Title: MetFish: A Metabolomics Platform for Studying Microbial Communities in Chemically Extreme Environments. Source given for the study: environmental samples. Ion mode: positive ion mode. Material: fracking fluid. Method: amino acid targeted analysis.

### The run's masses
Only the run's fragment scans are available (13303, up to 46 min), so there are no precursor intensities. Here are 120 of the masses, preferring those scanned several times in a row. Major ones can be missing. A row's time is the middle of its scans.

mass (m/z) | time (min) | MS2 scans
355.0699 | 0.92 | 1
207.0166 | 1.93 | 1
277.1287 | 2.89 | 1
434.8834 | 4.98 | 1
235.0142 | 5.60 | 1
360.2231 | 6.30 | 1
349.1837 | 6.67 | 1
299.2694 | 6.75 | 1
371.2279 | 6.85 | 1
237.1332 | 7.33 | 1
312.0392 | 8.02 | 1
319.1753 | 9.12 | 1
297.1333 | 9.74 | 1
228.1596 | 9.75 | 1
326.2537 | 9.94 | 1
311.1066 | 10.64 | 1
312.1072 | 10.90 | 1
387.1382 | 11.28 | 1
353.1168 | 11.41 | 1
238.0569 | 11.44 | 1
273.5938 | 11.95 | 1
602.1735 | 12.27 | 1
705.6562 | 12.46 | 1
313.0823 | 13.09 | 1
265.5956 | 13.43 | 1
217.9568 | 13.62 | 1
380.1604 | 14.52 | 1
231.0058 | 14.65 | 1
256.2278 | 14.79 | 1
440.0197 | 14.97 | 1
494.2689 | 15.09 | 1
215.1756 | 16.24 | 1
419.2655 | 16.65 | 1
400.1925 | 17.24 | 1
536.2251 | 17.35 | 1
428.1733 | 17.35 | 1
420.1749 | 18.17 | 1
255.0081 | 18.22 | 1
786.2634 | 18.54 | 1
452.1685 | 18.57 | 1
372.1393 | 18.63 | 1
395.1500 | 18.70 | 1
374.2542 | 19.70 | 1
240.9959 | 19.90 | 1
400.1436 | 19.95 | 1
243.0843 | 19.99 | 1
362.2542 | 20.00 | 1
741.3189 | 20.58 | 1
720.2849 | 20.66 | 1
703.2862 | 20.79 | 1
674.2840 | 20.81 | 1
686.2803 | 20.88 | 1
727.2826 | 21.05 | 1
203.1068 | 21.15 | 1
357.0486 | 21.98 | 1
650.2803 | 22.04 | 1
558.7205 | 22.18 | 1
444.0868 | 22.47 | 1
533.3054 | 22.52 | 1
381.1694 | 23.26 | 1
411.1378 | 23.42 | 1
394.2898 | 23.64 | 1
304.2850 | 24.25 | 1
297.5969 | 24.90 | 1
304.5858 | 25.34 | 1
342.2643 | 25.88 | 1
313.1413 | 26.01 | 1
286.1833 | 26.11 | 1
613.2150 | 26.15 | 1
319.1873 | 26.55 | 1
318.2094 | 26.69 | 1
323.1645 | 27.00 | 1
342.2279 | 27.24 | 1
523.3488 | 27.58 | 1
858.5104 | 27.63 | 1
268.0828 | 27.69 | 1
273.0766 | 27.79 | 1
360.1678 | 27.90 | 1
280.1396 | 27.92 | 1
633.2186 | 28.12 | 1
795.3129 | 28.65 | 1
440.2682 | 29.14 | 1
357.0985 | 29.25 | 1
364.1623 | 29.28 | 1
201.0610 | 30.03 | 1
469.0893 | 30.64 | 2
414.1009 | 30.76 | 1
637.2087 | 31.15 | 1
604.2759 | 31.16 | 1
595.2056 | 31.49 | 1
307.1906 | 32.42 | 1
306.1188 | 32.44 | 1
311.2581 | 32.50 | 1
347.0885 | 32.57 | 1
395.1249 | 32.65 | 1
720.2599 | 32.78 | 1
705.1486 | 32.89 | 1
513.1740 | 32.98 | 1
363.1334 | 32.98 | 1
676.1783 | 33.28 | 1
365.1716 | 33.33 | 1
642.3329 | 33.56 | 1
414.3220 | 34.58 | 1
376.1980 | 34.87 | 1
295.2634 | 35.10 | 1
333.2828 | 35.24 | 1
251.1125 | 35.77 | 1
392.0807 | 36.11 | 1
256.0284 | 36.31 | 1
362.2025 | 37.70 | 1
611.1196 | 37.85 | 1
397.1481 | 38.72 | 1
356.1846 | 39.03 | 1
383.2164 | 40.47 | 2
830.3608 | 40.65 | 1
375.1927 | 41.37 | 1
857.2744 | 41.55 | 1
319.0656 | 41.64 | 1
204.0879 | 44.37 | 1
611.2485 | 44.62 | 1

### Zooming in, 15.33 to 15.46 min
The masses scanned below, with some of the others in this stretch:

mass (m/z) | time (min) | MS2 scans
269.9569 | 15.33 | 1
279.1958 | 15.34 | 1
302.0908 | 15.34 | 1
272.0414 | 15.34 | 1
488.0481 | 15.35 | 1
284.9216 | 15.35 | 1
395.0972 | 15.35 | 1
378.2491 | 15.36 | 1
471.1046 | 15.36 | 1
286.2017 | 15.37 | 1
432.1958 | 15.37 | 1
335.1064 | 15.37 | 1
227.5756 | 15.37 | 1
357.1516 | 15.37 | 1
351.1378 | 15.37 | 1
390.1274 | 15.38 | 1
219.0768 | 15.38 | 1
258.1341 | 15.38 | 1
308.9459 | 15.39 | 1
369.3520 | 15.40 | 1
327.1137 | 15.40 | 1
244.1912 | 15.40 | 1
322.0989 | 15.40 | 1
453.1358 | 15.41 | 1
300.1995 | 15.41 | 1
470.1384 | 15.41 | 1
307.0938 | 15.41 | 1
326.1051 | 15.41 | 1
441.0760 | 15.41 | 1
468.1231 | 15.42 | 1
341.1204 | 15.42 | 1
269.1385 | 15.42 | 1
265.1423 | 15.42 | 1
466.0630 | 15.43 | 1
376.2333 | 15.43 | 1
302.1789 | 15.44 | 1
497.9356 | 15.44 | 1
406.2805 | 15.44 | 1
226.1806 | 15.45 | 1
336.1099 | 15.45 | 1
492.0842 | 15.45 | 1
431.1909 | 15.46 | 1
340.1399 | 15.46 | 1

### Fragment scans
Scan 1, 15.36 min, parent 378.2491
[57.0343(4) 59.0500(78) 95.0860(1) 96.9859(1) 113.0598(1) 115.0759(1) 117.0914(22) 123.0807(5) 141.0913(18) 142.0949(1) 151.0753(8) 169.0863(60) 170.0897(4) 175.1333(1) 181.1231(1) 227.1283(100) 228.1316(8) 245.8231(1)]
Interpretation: C18H36NO7+; most likely C18H32O7 as [M+NH4]+. No structure assigned. Confidence 0.75.
Annotated peaks:
  57.0343 C3H5O+
  59.0500 C3H7O+
  117.0914 C6H13O2+
  123.0807 C8H11O+
  141.0913 C8H13O2+
  151.0753 C9H11O2+
  169.0863 C9H13O3+

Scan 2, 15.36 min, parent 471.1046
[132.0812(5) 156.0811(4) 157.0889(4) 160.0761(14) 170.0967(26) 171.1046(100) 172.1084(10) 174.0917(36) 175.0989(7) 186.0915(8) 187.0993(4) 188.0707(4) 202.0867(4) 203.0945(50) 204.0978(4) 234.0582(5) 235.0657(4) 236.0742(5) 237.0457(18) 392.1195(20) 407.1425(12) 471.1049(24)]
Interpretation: Candidate ion formulas, none certain: C14H25N4O10P2+ 0.29.

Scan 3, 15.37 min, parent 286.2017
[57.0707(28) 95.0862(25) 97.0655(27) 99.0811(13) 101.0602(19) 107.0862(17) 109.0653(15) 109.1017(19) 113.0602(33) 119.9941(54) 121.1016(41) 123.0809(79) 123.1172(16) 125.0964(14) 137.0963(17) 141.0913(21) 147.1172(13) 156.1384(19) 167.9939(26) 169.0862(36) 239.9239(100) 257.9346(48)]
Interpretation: C15H28NO4+; most likely C15H24O4 as [M+NH4]+. No structure assigned. Confidence 0.86.
Annotated peaks:
  57.0707 C4H9+
  95.0862 C7H11+
  97.0655 C6H9O+
  99.0811 C6H11O+
  101.0602 C5H9O2+
  107.0862 C8H11+
  109.0653 C7H9O+
  109.1017 C8H13+
  113.0602 C6H9O2+
  121.1016 C9H13+
  123.0809 C8H11O+
  123.1172 C9H15+
  125.0964 C8H13O+
  137.0963 C9H13O+
  141.0913 C8H13O2+
  147.1172 C11H15+
  156.1384 C9H18NO+
  169.0862 C9H13O3+

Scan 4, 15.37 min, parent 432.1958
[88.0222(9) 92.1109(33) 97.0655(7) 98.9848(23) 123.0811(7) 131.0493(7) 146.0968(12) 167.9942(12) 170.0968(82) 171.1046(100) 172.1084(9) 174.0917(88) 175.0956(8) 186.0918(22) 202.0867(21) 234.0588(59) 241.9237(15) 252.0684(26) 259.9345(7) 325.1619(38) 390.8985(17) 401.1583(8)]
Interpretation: Ion formula probably C22H30N3O4S+. Confidence 0.72.
Annotated peaks:
  88.0222 C3H6NS+
  97.0655 C6H9O+
  123.0811 C8H11O+
  131.0493 C9H7O+
  146.0968 C10H12N+
  186.0918 C12H12NO+
  202.0867 C12H12NO2+
  234.0588 C12H12NO2S+
  325.1619 C19H23N3S+•

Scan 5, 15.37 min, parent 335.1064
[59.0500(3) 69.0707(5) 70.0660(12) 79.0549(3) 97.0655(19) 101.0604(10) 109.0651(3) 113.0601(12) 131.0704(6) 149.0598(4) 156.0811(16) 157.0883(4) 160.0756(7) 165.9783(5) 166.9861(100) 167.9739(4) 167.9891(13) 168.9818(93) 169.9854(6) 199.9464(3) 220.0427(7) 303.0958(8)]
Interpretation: Fragments with one fitting formula: 156.0811 C11H10N+, 113.0601 C6H9O2+, 101.0604 C5H9O2+, 97.0655 C6H9O+, 70.0660 C4H8N+.

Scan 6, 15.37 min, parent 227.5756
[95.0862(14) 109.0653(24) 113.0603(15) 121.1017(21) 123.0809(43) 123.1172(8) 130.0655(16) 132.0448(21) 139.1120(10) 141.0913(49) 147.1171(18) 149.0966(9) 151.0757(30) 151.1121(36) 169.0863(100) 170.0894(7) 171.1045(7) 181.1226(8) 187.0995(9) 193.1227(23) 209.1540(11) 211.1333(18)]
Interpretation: No annotation.

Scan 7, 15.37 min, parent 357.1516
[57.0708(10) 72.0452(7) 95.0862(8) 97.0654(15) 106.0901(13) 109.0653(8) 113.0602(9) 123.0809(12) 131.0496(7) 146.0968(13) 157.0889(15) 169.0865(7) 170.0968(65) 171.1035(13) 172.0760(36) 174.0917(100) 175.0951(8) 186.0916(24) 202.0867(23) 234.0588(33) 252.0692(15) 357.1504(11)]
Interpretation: Fragments with one fitting formula: 146.0968 C10H12N+, 123.0809 C8H11O+, 113.0602 C6H9O2+, 109.0653 C7H9O+, 97.0654 C6H9O+, 95.0862 C7H11+, 72.0452 C3H6NO+, 57.0708 C4H9+.

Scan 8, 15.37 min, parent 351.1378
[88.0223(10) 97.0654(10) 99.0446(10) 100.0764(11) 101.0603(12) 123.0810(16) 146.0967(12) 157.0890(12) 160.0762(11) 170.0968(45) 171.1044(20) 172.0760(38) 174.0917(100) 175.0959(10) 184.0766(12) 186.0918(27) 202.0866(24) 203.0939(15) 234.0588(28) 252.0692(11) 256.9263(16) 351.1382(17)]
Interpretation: C17H23N2O4S+; most likely C17H22N2O4S as [M+H]+. No structure assigned. Confidence 0.74.
Annotated peaks:
  88.0223 C3H6NS+
  97.0654 C6H9O+
  99.0446 C5H7O2+
  100.0764 C5H10NO+
  101.0603 C5H9O2+
  123.0810 C8H11O+
  146.0967 C10H12N+
  157.0890 C11H11N+•
  160.0762 C10H10NO+
  172.0760 C11H10NO+
  184.0766 C12H10NO+
  186.0918 C12H12NO+
  202.0866 C12H12NO2+
  234.0588 C12H12NO2S+
  252.0692 C12H14NO3S+ (C5H9NO lost)
  351.1382 precursor
Structure candidates for C17H22N2O4S [M+H]+, most likely first:
  CC(C)C(NS(=O)(=O)c1cccc2c(N(C)C)cccc12)C(=O)O, p=0.38
  CCCC(NS(=O)(=O)c1cccc2c(N(C)C)cccc12)C(=O)O, p=0.14
  other, p=0.48

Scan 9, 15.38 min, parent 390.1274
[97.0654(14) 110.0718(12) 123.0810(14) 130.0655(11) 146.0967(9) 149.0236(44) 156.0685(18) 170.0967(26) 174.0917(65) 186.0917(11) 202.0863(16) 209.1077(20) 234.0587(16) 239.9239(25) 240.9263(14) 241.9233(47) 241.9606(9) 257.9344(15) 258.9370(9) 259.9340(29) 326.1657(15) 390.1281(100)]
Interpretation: Fragments with one fitting formula: 146.0967 C10H12N+, 130.0655 C9H8N+, 123.0810 C8H11O+, 110.0718 C5H8N3+, 97.0654 C6H9O+.

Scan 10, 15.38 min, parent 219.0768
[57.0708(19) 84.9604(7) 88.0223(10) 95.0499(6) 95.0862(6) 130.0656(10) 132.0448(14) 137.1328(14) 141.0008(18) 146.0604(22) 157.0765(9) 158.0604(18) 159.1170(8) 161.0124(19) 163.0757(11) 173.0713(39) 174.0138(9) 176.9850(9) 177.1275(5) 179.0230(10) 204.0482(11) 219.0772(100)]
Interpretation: C11H11N2O3+; most likely C11H10N2O3 as [M+H]+. No structure assigned.

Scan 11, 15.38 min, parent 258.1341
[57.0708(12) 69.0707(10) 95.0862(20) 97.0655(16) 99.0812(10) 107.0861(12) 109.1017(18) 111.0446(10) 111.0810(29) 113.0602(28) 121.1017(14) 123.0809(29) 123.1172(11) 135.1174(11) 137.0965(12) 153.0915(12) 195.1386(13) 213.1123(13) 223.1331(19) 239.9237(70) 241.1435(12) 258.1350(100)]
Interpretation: Ion formula probably C12H20NO5+. This spectrum alone may not be enough to confirm it. Confidence 0.61.
Annotated peaks:
  57.0708 C4H9+
  69.0707 C5H9+
  95.0862 C7H11+
  97.0655 C6H9O+
  99.0812 C6H11O+
  107.0861 C8H11+
  109.1017 C8H13+
  111.0446 C6H7O2+
  111.0810 C7H11O+
  113.0602 C6H9O2+
  121.1017 C9H13+
  123.0809 C8H11O+
  123.1172 C9H15+
  135.1174 C10H15+
  137.0965 C9H13O+
  153.0915 C9H13O2+
  213.1123 C11H17O4+ (CH3NO lost)
  258.1350 precursor

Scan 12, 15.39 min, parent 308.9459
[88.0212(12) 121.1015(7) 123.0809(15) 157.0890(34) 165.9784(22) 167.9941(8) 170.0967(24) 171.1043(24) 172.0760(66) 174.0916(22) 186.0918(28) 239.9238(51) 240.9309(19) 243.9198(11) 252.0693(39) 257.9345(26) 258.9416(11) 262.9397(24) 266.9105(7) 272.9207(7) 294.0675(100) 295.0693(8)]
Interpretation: Unknown.

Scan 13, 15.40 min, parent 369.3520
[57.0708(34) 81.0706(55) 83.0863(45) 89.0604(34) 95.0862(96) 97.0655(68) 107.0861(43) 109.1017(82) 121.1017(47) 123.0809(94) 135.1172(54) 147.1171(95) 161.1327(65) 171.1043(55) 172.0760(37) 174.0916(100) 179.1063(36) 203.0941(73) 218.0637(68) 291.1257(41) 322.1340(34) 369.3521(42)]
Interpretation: Ion formula probably C27H45+. Some main peaks are unassigned, so the spectrum may be mixed.

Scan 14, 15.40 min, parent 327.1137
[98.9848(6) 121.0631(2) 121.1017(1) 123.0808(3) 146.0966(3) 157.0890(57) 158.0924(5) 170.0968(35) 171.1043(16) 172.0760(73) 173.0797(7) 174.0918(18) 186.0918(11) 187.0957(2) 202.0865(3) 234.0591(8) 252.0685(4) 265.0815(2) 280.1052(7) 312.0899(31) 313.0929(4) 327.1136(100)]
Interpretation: Candidate ion formulas, none certain: C21H15N2O2+ 0.45.

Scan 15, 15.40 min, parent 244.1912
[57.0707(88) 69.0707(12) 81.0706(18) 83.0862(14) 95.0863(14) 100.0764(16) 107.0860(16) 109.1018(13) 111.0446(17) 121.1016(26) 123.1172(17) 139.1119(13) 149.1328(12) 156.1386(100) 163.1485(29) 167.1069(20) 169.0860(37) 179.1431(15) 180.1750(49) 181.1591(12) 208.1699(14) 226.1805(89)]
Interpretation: The ion is C13H26NO3+. Confidence 1.00.
Annotated peaks:
  57.0707 C4H9+
  69.0707 C5H9+
  81.0706 C6H9+
  83.0862 C6H11+
  95.0863 C7H11+
  107.0860 C8H11+
  109.1018 C8H13+
  111.0446 C6H7O2+
  121.1016 C9H13+
  123.1172 C9H15+
  139.1119 C9H15O+
  149.1328 C11H17+
  156.1386 C9H18NO+ (C4H8O2 lost)
  163.1485 C12H19+
  167.1069 C10H15O2+
  179.1431 C12H19O+
  180.1750 C12H22N+ (CH2O2 + H2O lost)
  181.1591 C12H21O+ (CH5NO2 lost)
  208.1699 C13H22NO+ (2 H2O lost)
  226.1805 C13H24NO2+ (H2O lost)

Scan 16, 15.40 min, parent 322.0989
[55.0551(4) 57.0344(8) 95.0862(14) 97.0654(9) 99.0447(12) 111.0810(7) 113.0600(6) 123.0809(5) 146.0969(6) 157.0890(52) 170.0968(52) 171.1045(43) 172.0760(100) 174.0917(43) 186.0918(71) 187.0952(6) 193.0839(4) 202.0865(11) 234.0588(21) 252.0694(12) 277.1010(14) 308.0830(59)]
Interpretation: Fragments with one fitting formula: 113.0600 C6H9O2+, 111.0810 C7H11O+, 99.0447 C5H7O2+, 97.0654 C6H9O+, 95.0862 C7H11+, 57.0344 C3H5O+.

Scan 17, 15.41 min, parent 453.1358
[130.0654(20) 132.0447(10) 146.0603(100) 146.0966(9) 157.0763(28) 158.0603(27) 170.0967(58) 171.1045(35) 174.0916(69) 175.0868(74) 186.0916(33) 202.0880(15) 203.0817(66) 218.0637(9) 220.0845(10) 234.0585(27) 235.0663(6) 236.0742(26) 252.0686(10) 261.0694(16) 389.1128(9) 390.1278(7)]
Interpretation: Fragments with one fitting formula: 157.0763 C10H9N2+, 146.0966 C10H12N+, 130.0654 C9H8N+.

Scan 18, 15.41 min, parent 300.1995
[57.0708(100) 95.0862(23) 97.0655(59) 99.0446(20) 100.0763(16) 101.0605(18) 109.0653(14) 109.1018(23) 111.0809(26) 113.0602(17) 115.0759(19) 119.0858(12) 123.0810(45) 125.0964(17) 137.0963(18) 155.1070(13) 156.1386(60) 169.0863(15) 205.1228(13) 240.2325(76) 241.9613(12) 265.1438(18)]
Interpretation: Ion formula probably C16H30NO2S+. Confidence 0.54.
Annotated peaks:
  57.0708 C4H9+
  95.0862 C7H11+
  97.0655 C6H9O+
  99.0446 C5H7O2+
  100.0763 C5H10NO+
  101.0605 C5H9O2+
  109.0653 C7H9O+
  109.1018 C8H13+
  111.0809 C7H11O+
  113.0602 C6H9O2+
  115.0759 C6H11O2+
  119.0858 C9H11+
  123.0810 C8H11O+
  125.0964 C8H13O+
  137.0963 C9H13O+
  155.1070 C9H15O2+
  156.1386 C9H18NO+
  240.2325 C15H30NO+ (COS lost)

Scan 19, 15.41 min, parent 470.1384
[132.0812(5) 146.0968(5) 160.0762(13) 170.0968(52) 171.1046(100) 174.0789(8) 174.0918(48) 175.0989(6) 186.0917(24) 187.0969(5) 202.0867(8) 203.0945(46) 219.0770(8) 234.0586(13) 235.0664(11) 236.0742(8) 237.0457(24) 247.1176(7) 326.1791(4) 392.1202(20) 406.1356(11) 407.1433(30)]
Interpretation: Candidate ion formulas, none certain: C23H24N3O6S+ 0.54. If right, neutral C23H23N3O6S, [M+H]+. If C23H24N3O6S+: assigned product ions: 234.0586 C12H12NO2S+, 219.0770 C11H11N2O3+, 202.0867 C12H12NO2+, 186.0917 C12H12NO+, 160.0762 C10H10NO+, 146.0968 C10H12N+, 132.0812 C9H10N+.

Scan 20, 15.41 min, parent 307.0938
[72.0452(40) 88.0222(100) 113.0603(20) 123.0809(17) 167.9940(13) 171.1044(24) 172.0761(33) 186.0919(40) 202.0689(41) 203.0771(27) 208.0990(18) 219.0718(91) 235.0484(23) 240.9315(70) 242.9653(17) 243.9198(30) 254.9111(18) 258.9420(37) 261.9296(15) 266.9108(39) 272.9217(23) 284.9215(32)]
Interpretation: Fragments with one fitting formula: 123.0809 C8H11O+, 113.0603 C6H9O2+, 72.0452 C3H6NO+.

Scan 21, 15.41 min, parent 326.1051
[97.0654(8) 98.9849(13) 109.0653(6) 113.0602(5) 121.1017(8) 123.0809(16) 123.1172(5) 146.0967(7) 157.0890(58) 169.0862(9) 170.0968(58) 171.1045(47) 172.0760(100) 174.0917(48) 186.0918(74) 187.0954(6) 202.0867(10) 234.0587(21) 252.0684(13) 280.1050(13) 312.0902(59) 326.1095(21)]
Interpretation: C15H20NO5S+; most likely C15H19NO5S as [M+H]+. No structure assigned. Confidence 0.76.
Annotated peaks:
  97.0654 C6H9O+
  109.0653 C7H9O+
  113.0602 C6H9O2+
  121.1017 C9H13+
  123.0809 C8H11O+
  123.1172 C9H15+
  146.0967 C10H12N+
  157.0890 C11H11N+•
  169.0862 C9H13O3+
  172.0760 C11H10NO+
  186.0918 C12H12NO+
  202.0867 C12H12NO2+
  234.0587 C12H12NO2S+ (C3H8O3 lost)
  326.1095 precursor
Structure candidates for C15H19NO5S [M+H]+, most likely first:
  CN(C)c1cccc2c(S(=O)(=O)OCC(O)CO)cccc12 (in silico), p=0.13
  other, p=0.87

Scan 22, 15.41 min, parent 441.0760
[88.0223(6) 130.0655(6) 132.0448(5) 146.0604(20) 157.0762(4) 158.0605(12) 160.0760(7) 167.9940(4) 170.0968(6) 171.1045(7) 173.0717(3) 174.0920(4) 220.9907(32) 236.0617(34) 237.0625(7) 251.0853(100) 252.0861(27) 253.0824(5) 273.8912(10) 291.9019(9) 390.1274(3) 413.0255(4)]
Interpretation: Candidate ion formulas, none certain: C21H17N2O7S+ 0.42; C15H18N2NaO12+ 0.18. Fragments with one fitting formula: 130.0655 C9H8N+.

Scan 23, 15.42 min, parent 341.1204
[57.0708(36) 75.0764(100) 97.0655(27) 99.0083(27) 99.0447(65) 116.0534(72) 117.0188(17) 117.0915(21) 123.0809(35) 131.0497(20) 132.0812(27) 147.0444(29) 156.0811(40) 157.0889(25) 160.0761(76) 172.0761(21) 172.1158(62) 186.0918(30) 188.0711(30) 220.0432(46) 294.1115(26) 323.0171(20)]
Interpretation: Fragments with one fitting formula: 132.0812 C9H10N+, 123.0809 C8H11O+, 117.0915 C6H13O2+, 99.0447 C5H7O2+, 99.0083 C4H3O3+, 97.0655 C6H9O+, 57.0708 C4H9+.

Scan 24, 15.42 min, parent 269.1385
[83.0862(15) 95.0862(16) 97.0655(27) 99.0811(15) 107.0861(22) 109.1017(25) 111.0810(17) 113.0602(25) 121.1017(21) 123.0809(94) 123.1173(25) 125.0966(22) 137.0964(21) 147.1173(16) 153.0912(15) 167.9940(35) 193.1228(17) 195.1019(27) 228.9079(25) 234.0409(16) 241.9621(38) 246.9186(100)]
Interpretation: Neutral losses: C5H8O4 to 137.0964, C6H10O4 to 123.0809, C6H10O5 to 107.0861. Fragments with one fitting formula: 147.1173 C11H15+, 125.0966 C8H13O+, 123.1173 C9H15+, 123.0809 C8H11O+, 121.1017 C9H13+, 113.0602 C6H9O2+, 111.0810 C7H11O+, 109.1017 C8H13+, 107.0861 C8H11+, 99.0811 C6H11O+, 97.0655 C6H9O+, 95.0862 C7H11+, 83.0862 C6H11+.

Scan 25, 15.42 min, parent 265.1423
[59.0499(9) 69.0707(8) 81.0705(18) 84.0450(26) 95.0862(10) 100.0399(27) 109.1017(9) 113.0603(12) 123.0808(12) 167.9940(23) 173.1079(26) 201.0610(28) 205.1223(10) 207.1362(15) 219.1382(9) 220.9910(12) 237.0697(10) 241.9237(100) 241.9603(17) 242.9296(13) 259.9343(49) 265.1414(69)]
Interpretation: Fragments with one fitting formula: 173.1079 C11H13N2+, 123.0808 C8H11O+, 113.0603 C6H9O2+, 109.1017 C8H13+, 100.0399 C4H6NO2+, 95.0862 C7H11+, 84.0450 C4H6NO+, 81.0705 C6H9+, 69.0707 C5H9+, 59.0499 C3H7O+.

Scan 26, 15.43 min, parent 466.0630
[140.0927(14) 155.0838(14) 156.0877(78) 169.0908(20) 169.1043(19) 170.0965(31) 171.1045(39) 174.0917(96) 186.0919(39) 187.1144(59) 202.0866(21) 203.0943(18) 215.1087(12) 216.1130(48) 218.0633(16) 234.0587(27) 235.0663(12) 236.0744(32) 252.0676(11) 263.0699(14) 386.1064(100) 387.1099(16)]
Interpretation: Neutral losses: SO3 to 386.1064.

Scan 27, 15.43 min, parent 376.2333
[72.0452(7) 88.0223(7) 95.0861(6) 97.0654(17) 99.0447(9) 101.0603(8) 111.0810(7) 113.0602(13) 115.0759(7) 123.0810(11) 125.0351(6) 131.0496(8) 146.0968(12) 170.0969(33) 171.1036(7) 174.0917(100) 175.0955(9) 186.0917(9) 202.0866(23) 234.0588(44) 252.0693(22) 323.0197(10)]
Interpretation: Ion formula probably C18H34NO7+. Confidence 0.83.
Annotated peaks:
  95.0861 C7H11+
  97.0654 C6H9O+
  99.0447 C5H7O2+
  101.0603 C5H9O2+
  111.0810 C7H11O+
  113.0602 C6H9O2+
  115.0759 C6H11O2+
  123.0810 C8H11O+
  131.0496 C9H7O+
  186.0917 C12H12NO+
  202.0866 C12H12NO2+

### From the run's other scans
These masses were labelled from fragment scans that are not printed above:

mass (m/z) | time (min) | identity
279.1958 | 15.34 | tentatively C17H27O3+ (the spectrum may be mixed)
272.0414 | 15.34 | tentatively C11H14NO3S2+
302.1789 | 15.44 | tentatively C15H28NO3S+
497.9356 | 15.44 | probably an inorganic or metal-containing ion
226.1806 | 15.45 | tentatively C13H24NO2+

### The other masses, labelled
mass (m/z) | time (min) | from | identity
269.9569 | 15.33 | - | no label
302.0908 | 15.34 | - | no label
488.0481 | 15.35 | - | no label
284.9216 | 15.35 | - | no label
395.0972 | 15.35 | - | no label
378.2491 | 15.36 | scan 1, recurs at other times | probably C18H32O7 [M+NH4]+ (perhaps background, or a peak's tail)
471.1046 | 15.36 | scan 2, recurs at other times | no label (perhaps background, or a peak's tail)
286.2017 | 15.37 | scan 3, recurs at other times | probably C15H24O4 [M+NH4]+ (perhaps background, or a peak's tail)
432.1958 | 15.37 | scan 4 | tentatively C22H30N3O4S+
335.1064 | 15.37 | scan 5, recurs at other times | no label (perhaps background, or a peak's tail)
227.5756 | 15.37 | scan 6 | no label
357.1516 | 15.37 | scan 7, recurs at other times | no label (perhaps background, or a peak's tail)
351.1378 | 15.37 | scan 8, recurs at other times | probably C17H22N2O4S [M+H]+ (perhaps background, or a peak's tail)
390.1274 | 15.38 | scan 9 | no label
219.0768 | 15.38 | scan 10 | probably C11H10N2O3 [M+H]+
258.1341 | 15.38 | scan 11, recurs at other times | tentatively C12H20NO5+ (perhaps background, or a peak's tail)
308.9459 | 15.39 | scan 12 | no label
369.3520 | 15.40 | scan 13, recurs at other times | tentatively C27H45+ (the spectrum may be mixed) (perhaps background, or a peak's tail)
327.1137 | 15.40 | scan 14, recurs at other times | no label (perhaps background, or a peak's tail)
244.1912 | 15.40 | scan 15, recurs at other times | C13H26NO3+ (perhaps background, or a peak's tail)
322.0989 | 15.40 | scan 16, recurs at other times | no label (perhaps background, or a peak's tail)
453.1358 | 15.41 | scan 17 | no label
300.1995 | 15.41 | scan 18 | tentatively C16H30NO2S+
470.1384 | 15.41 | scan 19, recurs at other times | no label (perhaps background, or a peak's tail)
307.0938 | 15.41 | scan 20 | no label
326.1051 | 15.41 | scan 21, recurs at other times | probably C15H19NO5S [M+H]+ (perhaps background, or a peak's tail)
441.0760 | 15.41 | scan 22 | no label
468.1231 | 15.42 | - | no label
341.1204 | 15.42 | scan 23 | no label
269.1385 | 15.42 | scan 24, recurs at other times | no label (perhaps background, or a peak's tail)
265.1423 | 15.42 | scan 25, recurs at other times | no label (perhaps background, or a peak's tail)
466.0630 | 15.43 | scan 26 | no label
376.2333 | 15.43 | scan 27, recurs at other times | tentatively C18H34NO7+ (perhaps background, or a peak's tail)
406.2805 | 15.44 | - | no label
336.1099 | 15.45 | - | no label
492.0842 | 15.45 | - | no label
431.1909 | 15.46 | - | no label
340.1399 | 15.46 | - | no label